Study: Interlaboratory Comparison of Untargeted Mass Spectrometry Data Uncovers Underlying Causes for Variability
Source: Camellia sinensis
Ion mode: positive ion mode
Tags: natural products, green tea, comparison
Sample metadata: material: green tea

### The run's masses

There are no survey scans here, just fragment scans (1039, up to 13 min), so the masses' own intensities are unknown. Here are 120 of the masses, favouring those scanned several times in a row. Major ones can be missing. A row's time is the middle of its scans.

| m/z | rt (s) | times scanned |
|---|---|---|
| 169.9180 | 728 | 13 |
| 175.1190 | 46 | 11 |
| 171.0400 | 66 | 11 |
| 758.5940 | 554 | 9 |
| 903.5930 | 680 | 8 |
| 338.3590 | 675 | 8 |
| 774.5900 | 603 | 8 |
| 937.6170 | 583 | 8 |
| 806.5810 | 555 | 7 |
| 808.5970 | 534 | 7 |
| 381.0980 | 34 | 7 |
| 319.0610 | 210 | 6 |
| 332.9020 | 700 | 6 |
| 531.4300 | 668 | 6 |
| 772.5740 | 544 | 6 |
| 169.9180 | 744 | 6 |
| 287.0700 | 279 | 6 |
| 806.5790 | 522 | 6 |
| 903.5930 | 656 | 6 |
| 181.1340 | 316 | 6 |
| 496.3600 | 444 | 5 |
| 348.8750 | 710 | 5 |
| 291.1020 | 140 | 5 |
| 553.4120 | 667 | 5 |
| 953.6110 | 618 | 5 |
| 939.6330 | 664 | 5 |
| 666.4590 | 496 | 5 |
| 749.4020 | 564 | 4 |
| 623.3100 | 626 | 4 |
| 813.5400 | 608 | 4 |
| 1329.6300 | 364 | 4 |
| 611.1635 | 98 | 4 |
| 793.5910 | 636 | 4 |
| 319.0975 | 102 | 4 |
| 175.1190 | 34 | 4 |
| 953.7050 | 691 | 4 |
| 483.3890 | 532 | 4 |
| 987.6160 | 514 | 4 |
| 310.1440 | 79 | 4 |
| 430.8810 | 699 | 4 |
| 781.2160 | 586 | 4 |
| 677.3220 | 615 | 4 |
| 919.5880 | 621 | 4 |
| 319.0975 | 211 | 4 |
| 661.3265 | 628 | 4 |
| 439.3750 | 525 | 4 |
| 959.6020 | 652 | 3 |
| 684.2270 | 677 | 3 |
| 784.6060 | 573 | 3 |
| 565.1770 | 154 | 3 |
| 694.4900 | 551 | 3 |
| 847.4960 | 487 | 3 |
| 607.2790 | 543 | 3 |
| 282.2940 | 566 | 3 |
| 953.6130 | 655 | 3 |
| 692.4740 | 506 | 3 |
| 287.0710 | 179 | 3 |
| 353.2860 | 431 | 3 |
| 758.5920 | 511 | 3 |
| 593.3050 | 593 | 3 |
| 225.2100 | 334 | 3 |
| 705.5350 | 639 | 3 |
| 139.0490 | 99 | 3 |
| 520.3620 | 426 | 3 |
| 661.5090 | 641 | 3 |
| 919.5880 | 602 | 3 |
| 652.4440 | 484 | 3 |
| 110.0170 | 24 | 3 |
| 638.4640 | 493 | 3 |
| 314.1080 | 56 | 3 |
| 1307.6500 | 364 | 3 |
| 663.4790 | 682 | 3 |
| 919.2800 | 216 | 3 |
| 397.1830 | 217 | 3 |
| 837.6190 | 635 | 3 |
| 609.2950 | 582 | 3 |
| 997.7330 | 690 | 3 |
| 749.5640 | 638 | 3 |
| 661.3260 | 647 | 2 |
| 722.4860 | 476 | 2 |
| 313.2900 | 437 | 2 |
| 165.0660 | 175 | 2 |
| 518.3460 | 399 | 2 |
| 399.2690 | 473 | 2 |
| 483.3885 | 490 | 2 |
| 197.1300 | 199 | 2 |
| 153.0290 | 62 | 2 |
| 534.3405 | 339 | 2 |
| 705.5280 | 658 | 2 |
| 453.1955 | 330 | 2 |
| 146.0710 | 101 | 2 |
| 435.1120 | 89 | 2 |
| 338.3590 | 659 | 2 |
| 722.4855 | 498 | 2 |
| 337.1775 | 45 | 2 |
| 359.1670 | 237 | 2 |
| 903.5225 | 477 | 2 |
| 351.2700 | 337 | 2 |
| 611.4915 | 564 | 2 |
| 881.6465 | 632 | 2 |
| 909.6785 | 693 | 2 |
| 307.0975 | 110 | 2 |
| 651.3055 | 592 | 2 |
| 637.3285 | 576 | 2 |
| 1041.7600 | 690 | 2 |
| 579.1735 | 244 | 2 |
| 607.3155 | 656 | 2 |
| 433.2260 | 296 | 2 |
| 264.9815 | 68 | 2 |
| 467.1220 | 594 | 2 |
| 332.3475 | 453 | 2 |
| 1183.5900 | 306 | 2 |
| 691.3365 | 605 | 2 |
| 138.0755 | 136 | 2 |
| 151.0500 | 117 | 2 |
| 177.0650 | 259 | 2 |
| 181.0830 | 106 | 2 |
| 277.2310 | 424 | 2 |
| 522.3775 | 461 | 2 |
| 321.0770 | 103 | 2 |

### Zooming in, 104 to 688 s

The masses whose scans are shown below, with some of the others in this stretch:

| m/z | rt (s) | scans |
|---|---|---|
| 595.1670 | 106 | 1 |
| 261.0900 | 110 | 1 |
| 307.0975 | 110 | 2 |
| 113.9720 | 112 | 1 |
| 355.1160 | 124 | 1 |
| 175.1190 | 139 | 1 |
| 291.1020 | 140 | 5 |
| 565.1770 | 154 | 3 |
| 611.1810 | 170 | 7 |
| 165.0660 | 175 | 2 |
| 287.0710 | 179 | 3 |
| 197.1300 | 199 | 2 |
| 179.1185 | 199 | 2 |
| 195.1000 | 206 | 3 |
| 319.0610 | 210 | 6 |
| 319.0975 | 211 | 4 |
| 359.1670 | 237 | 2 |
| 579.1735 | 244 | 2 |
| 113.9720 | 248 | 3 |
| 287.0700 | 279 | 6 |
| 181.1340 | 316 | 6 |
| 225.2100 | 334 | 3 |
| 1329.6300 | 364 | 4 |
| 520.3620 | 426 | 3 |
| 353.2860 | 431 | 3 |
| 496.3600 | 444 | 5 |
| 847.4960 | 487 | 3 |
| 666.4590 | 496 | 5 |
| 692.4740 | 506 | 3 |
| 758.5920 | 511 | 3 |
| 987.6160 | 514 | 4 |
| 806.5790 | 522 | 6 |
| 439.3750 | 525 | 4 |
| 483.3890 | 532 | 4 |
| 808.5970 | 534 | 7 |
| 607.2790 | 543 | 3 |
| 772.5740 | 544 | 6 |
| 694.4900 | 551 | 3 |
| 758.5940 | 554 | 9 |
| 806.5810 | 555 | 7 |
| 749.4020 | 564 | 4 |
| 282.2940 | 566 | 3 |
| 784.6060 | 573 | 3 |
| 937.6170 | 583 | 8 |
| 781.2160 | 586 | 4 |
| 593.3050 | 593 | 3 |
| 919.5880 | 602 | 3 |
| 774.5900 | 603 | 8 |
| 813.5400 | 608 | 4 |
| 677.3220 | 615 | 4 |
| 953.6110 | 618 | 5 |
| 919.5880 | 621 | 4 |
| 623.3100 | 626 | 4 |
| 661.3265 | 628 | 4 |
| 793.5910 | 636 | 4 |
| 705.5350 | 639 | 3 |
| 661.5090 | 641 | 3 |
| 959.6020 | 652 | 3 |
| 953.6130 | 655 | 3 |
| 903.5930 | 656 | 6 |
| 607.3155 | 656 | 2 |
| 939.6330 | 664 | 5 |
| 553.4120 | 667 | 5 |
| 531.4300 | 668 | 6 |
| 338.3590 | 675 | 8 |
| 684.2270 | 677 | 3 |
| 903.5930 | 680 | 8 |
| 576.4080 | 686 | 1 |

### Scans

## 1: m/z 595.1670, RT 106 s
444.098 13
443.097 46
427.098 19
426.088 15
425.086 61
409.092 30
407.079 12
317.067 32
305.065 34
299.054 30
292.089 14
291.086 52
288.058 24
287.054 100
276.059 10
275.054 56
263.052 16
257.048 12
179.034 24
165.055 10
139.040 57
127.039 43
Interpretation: Tentatively Cyanidin-3-O-rutinoside, CC1OC(OCC2OC(Oc3cc4c(O)cc(O)cc4[o+]c3-c3ccc(O)c(O)c3)C(O)C(O)C2O)C(O)C(O)C1O or a related isomer (C27H31O15, [M]+). Confidence 0.52.
Ranked candidates: Cyanidin-3-O-rutinoside, CC1OC(OCC2OC(Oc3cc4c(O)cc(O)cc4[o+]c3-c3ccc(O)c(O)c3)C(O)C(O)C2O)C(O)C(O)C1O as [M]+: 0.32; CC1OC(Oc2cc(O)cc3oc(-c4ccc(O)cc4)c(OC4OC(CO)C(O)C(O)C4O)c(=O)c23)C(O)C(O)C1O as [M+H]+: 0.03; not listed: 0.65
Peak assignments: 127.039 = C6H7O3+; 139.040 = C7H7O3+; 165.055 = C9H9O3+; 179.034 = C9H7O4+; 257.048 = C7H13O10+; 275.054 = C14H11O6+; 287.054 = C15H11O6+; 291.086 = C15H15O6+; 299.054 = C16H11O6+; 305.065 = C15H13O7+; 317.067 = C16H13O7+; 407.079 = C15H19O13+; 443.097 = C22H19O10+

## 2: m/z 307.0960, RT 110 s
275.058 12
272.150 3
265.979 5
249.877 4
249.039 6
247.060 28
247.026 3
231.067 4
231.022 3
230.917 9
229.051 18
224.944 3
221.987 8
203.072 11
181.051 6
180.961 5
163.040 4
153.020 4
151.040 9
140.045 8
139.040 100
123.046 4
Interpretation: Reads as calcium adduct ion (CaC11H20N2O4Na+). Confidence 0.55.

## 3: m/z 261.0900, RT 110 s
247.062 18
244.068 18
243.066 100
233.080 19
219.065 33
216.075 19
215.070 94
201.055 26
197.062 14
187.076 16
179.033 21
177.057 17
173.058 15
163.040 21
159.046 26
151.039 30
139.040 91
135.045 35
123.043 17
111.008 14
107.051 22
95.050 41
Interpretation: Reads as metal adduct ion. Confidence 0.57.

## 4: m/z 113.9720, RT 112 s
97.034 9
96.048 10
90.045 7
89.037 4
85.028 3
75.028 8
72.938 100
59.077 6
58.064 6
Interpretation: Reads as inorganic or metal-containing ion. Confidence 0.80.

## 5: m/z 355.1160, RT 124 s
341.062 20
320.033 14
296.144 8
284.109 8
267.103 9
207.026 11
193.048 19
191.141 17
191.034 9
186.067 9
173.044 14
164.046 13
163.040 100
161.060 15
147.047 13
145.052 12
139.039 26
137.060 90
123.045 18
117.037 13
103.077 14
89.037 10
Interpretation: Tentative composition C20H19O6+. A better scan would help confirm this. Confidence 0.71.
Peak assignments: 103.077 = C5H11O2+; 123.045 = C7H7O2+; 137.060 = C8H9O2+; 139.039 = C7H7O3+; 161.060 = C10H9O2+; 163.040 = C9H7O3+; 173.044 = C7H9O5+; 191.034 = C10H7O4+; 193.048 = C10H9O4+; 267.103 = C17H15O3+ loss of C3H4O3

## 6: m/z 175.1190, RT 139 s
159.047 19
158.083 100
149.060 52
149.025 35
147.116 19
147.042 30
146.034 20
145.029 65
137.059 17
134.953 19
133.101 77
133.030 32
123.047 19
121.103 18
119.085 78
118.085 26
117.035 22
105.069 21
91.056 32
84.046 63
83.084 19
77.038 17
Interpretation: Tentative composition C6H15N4O2+. The call may need more than this one scan.

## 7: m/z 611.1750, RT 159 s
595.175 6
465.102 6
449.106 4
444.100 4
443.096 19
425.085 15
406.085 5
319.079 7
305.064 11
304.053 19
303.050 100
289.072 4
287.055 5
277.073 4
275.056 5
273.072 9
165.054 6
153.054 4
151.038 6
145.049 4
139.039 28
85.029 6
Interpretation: Tentative composition C31H31O13+. Confidence 0.57.
Ranked candidates for C31H30O13 [M+H]+: Cc1ccc(CCC(=O)OCC2OC(Oc3c(-c4ccc(O)c(O)c4)oc4cc(O)cc(O)c4c3=O)C(O)C(O)C2O)cc1: 0.29; O=C(CCCc1ccccc1)OCC1OC(Oc2c(-c3ccc(O)c(O)c3)oc3cc(O)cc(O)c3c2=O)C(O)C(O)C1O: 0.08; not listed: 0.63
Peak assignments: 85.029 = C4H5O2+; 139.039 = C7H7O3+; 145.049 = C6H9O4+; 151.038 = C8H7O3+; 165.054 = C9H9O3+; 275.056 = C14H11O6+; 287.055 = C15H11O6+; 289.072 = C15H13O6+; 303.050 = C15H11O7+; 305.064 = C15H13O7+; 319.079 = C16H15O7+; 425.085 = C22H17O9+; 443.096 = C22H19O10+; 465.102 = C21H21O12+

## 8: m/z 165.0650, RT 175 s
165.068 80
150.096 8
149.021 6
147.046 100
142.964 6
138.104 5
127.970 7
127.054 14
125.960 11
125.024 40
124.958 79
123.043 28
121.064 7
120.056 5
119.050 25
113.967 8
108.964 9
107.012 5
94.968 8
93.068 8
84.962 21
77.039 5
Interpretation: Reads as inorganic or metal-containing ion. A better scan would help confirm this. Confidence 0.76.

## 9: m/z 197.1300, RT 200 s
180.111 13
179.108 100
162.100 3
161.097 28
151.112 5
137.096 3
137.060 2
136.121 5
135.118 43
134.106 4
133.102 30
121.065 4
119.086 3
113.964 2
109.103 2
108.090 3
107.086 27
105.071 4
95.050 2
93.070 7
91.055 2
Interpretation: Tentative composition C10H17N2O2+.

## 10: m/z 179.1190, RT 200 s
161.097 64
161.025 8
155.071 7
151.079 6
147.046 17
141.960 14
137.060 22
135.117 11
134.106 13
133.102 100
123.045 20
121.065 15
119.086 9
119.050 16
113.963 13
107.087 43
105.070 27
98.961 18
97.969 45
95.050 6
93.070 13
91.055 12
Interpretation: Ion formula C10H15N2O+; adduct and structure open.

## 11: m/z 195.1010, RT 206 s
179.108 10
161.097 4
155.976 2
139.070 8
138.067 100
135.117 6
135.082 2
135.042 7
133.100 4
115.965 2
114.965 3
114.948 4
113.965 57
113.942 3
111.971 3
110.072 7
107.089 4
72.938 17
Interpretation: Tentative composition C11H15O3+. A better scan would help confirm this. Confidence 0.90.

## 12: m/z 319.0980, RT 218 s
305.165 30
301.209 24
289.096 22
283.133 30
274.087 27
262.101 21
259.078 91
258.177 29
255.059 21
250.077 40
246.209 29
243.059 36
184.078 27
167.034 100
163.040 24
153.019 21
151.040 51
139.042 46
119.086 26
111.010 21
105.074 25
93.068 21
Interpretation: Tentative composition C20H15O4+. A better scan would help confirm this.

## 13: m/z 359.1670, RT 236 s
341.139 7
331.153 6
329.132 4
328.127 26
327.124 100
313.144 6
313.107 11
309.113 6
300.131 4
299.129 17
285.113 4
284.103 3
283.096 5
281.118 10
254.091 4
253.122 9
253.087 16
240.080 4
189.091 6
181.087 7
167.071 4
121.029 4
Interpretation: Reads as metal adduct ion. Confidence 0.54.

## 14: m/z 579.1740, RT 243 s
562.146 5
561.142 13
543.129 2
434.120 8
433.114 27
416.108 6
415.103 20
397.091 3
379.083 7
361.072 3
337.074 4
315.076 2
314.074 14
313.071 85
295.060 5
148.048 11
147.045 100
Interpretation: Tentatively Vitexin-2''-O-rhamnoside, CC1OC(OC2C(c3c(O)cc(O)c4c(=O)cc(-c5ccc(O)cc5)oc34)OC(CO)C(O)C2O)C(O)C(O)C1O or a related isomer (C27H30O14, [M+H]+). A better scan would help confirm this. Confidence 0.56.
Ranked candidates for C27H30O14 [M+H]+: Vitexin-2''-O-rhamnoside, CC1OC(OC2C(c3c(O)cc(O)c4c(=O)cc(-c5ccc(O)cc5)oc34)OC(CO)C(O)C2O)C(O)C(O)C1O: 0.22; not listed: 0.78
Peak assignments: 147.045 = C9H7O2+; 295.060 = C17H11O5+; 313.071 = C17H13O6+; 379.083 = C14H19O12+; 415.103 = C21H19O9+; 433.114 = C21H21O10+

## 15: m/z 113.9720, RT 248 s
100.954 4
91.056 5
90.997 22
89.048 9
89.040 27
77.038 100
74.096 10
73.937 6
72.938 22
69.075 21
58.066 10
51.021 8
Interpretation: Reads as inorganic or metal-containing ion. A better scan would help confirm this. Confidence 0.78.

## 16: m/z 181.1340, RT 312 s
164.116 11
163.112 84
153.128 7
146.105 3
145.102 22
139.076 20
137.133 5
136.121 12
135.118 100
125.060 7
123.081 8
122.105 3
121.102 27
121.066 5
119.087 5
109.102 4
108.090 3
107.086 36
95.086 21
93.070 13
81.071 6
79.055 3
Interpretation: Tentative composition C10H17N2O+. This ion alone may not settle the call.

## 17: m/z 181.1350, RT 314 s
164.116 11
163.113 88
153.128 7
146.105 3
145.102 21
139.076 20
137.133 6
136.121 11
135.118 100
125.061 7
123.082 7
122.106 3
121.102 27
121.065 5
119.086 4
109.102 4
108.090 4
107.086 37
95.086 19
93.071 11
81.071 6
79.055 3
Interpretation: Tentative composition C10H17N2O+. This ion alone may not settle the call.

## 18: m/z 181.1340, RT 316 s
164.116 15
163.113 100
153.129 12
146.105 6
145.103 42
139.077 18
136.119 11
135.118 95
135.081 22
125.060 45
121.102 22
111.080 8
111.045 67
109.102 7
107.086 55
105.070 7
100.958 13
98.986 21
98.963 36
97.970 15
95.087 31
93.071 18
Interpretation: Tentative composition C10H17N2O+. This ion alone may not settle the call.

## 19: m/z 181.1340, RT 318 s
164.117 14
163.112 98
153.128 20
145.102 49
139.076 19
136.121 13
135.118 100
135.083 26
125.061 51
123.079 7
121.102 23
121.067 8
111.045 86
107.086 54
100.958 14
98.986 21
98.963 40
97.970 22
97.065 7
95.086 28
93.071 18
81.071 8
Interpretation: Tentative composition C10H17N2O+. This ion alone may not settle the call.

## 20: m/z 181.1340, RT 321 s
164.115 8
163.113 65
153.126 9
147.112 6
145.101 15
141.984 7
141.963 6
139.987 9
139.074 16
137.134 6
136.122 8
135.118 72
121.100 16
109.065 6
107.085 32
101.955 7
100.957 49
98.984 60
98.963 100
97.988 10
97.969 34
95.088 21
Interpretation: Tentative composition C10H17N2O+. This ion alone may not settle the call.

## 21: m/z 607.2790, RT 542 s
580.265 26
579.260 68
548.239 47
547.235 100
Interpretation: Reads as siloxane background ion. A better scan would help confirm this. Confidence 0.93.

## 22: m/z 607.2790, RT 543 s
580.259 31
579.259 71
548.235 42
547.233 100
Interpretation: Reads as siloxane background ion. A better scan would help confirm this. Confidence 0.93.

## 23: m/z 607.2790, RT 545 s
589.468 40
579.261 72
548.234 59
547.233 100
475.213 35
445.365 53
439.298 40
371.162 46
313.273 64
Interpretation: Reads as siloxane background ion. A better scan would help confirm this. Confidence 0.93.

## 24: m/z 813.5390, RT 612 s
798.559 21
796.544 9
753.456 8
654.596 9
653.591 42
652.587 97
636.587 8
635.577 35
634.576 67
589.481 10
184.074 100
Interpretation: Reads as siloxane background ion. A better scan would help confirm this. Confidence 0.93.

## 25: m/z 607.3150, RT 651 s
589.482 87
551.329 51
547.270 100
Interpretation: Reads as siloxane background ion. A better scan would help confirm this. Confidence 0.93.

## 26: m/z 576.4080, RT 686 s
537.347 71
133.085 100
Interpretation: Reads as siloxane background ion. A better scan would help confirm this. Confidence 0.93.

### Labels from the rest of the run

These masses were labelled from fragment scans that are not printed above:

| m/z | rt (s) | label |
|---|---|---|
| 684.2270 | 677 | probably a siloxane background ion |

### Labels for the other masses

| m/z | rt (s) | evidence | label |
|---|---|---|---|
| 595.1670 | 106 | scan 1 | tentatively Cyanidin-3-O-rutinoside or an isomer, C27H31O15 [M]+ |
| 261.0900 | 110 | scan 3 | probably a metal adduct ion |
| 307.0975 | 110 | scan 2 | probably a calcium adduct ion |
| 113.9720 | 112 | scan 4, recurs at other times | probably an inorganic or metal-containing ion (perhaps background, or a peak's tail) |
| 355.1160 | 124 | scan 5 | tentatively C20H19O6+ |
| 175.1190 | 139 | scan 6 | tentatively C6H15N4O2+ |
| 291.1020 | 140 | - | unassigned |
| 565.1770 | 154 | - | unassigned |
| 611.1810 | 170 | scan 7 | tentatively C31H31O13+ |
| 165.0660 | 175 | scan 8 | probably an inorganic or metal-containing ion |
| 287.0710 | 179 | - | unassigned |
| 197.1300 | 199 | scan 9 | tentatively C10H17N2O2+ |
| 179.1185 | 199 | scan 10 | probably C10H15N2O+ |
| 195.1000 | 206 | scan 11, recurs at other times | tentatively C11H15O3+ (perhaps background, or a peak's tail) |
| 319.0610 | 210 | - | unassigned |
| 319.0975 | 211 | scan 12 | tentatively C20H15O4+ |
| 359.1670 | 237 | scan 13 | probably a metal adduct ion |
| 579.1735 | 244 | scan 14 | tentatively Vitexin-2''-O-rhamnoside or an isomer, C27H30O14 [M+H]+ |
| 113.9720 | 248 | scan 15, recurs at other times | probably an inorganic or metal-containing ion (perhaps background, or a peak's tail) |
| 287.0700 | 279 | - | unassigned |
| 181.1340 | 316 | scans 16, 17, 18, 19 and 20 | tentatively C10H17N2O+ |
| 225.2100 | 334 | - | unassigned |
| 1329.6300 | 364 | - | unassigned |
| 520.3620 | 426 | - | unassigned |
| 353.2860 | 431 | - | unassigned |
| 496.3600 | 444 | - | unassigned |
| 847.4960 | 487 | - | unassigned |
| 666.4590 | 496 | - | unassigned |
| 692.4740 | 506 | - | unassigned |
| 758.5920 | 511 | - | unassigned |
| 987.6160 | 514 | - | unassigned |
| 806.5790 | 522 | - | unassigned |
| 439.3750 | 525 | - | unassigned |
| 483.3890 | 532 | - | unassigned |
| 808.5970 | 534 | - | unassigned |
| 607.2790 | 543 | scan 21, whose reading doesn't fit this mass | unassigned |
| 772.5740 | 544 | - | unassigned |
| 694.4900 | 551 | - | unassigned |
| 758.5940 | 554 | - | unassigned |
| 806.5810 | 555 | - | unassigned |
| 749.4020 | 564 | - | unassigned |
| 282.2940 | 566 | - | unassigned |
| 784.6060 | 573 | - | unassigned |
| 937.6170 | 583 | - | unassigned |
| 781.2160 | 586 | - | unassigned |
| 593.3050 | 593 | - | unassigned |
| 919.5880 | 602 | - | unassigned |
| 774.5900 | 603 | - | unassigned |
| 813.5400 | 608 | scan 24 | probably a siloxane background ion |
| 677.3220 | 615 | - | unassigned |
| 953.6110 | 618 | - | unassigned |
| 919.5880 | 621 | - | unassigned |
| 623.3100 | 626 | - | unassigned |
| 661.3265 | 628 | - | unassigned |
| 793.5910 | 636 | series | likely an ethoxylated polymer, one of a series 44.026 Da apart in neutral mass |
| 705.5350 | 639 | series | likely an ethoxylated polymer, one of a series 44.026 Da apart in neutral mass |
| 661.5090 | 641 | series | likely an ethoxylated polymer, one of a series 44.026 Da apart in neutral mass |
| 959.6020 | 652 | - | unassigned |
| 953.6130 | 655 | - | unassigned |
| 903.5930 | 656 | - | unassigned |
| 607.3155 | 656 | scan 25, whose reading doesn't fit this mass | unassigned |
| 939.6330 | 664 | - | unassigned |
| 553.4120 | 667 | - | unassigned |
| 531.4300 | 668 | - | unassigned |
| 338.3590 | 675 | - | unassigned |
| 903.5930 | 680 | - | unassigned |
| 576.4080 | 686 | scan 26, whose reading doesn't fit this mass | unassigned |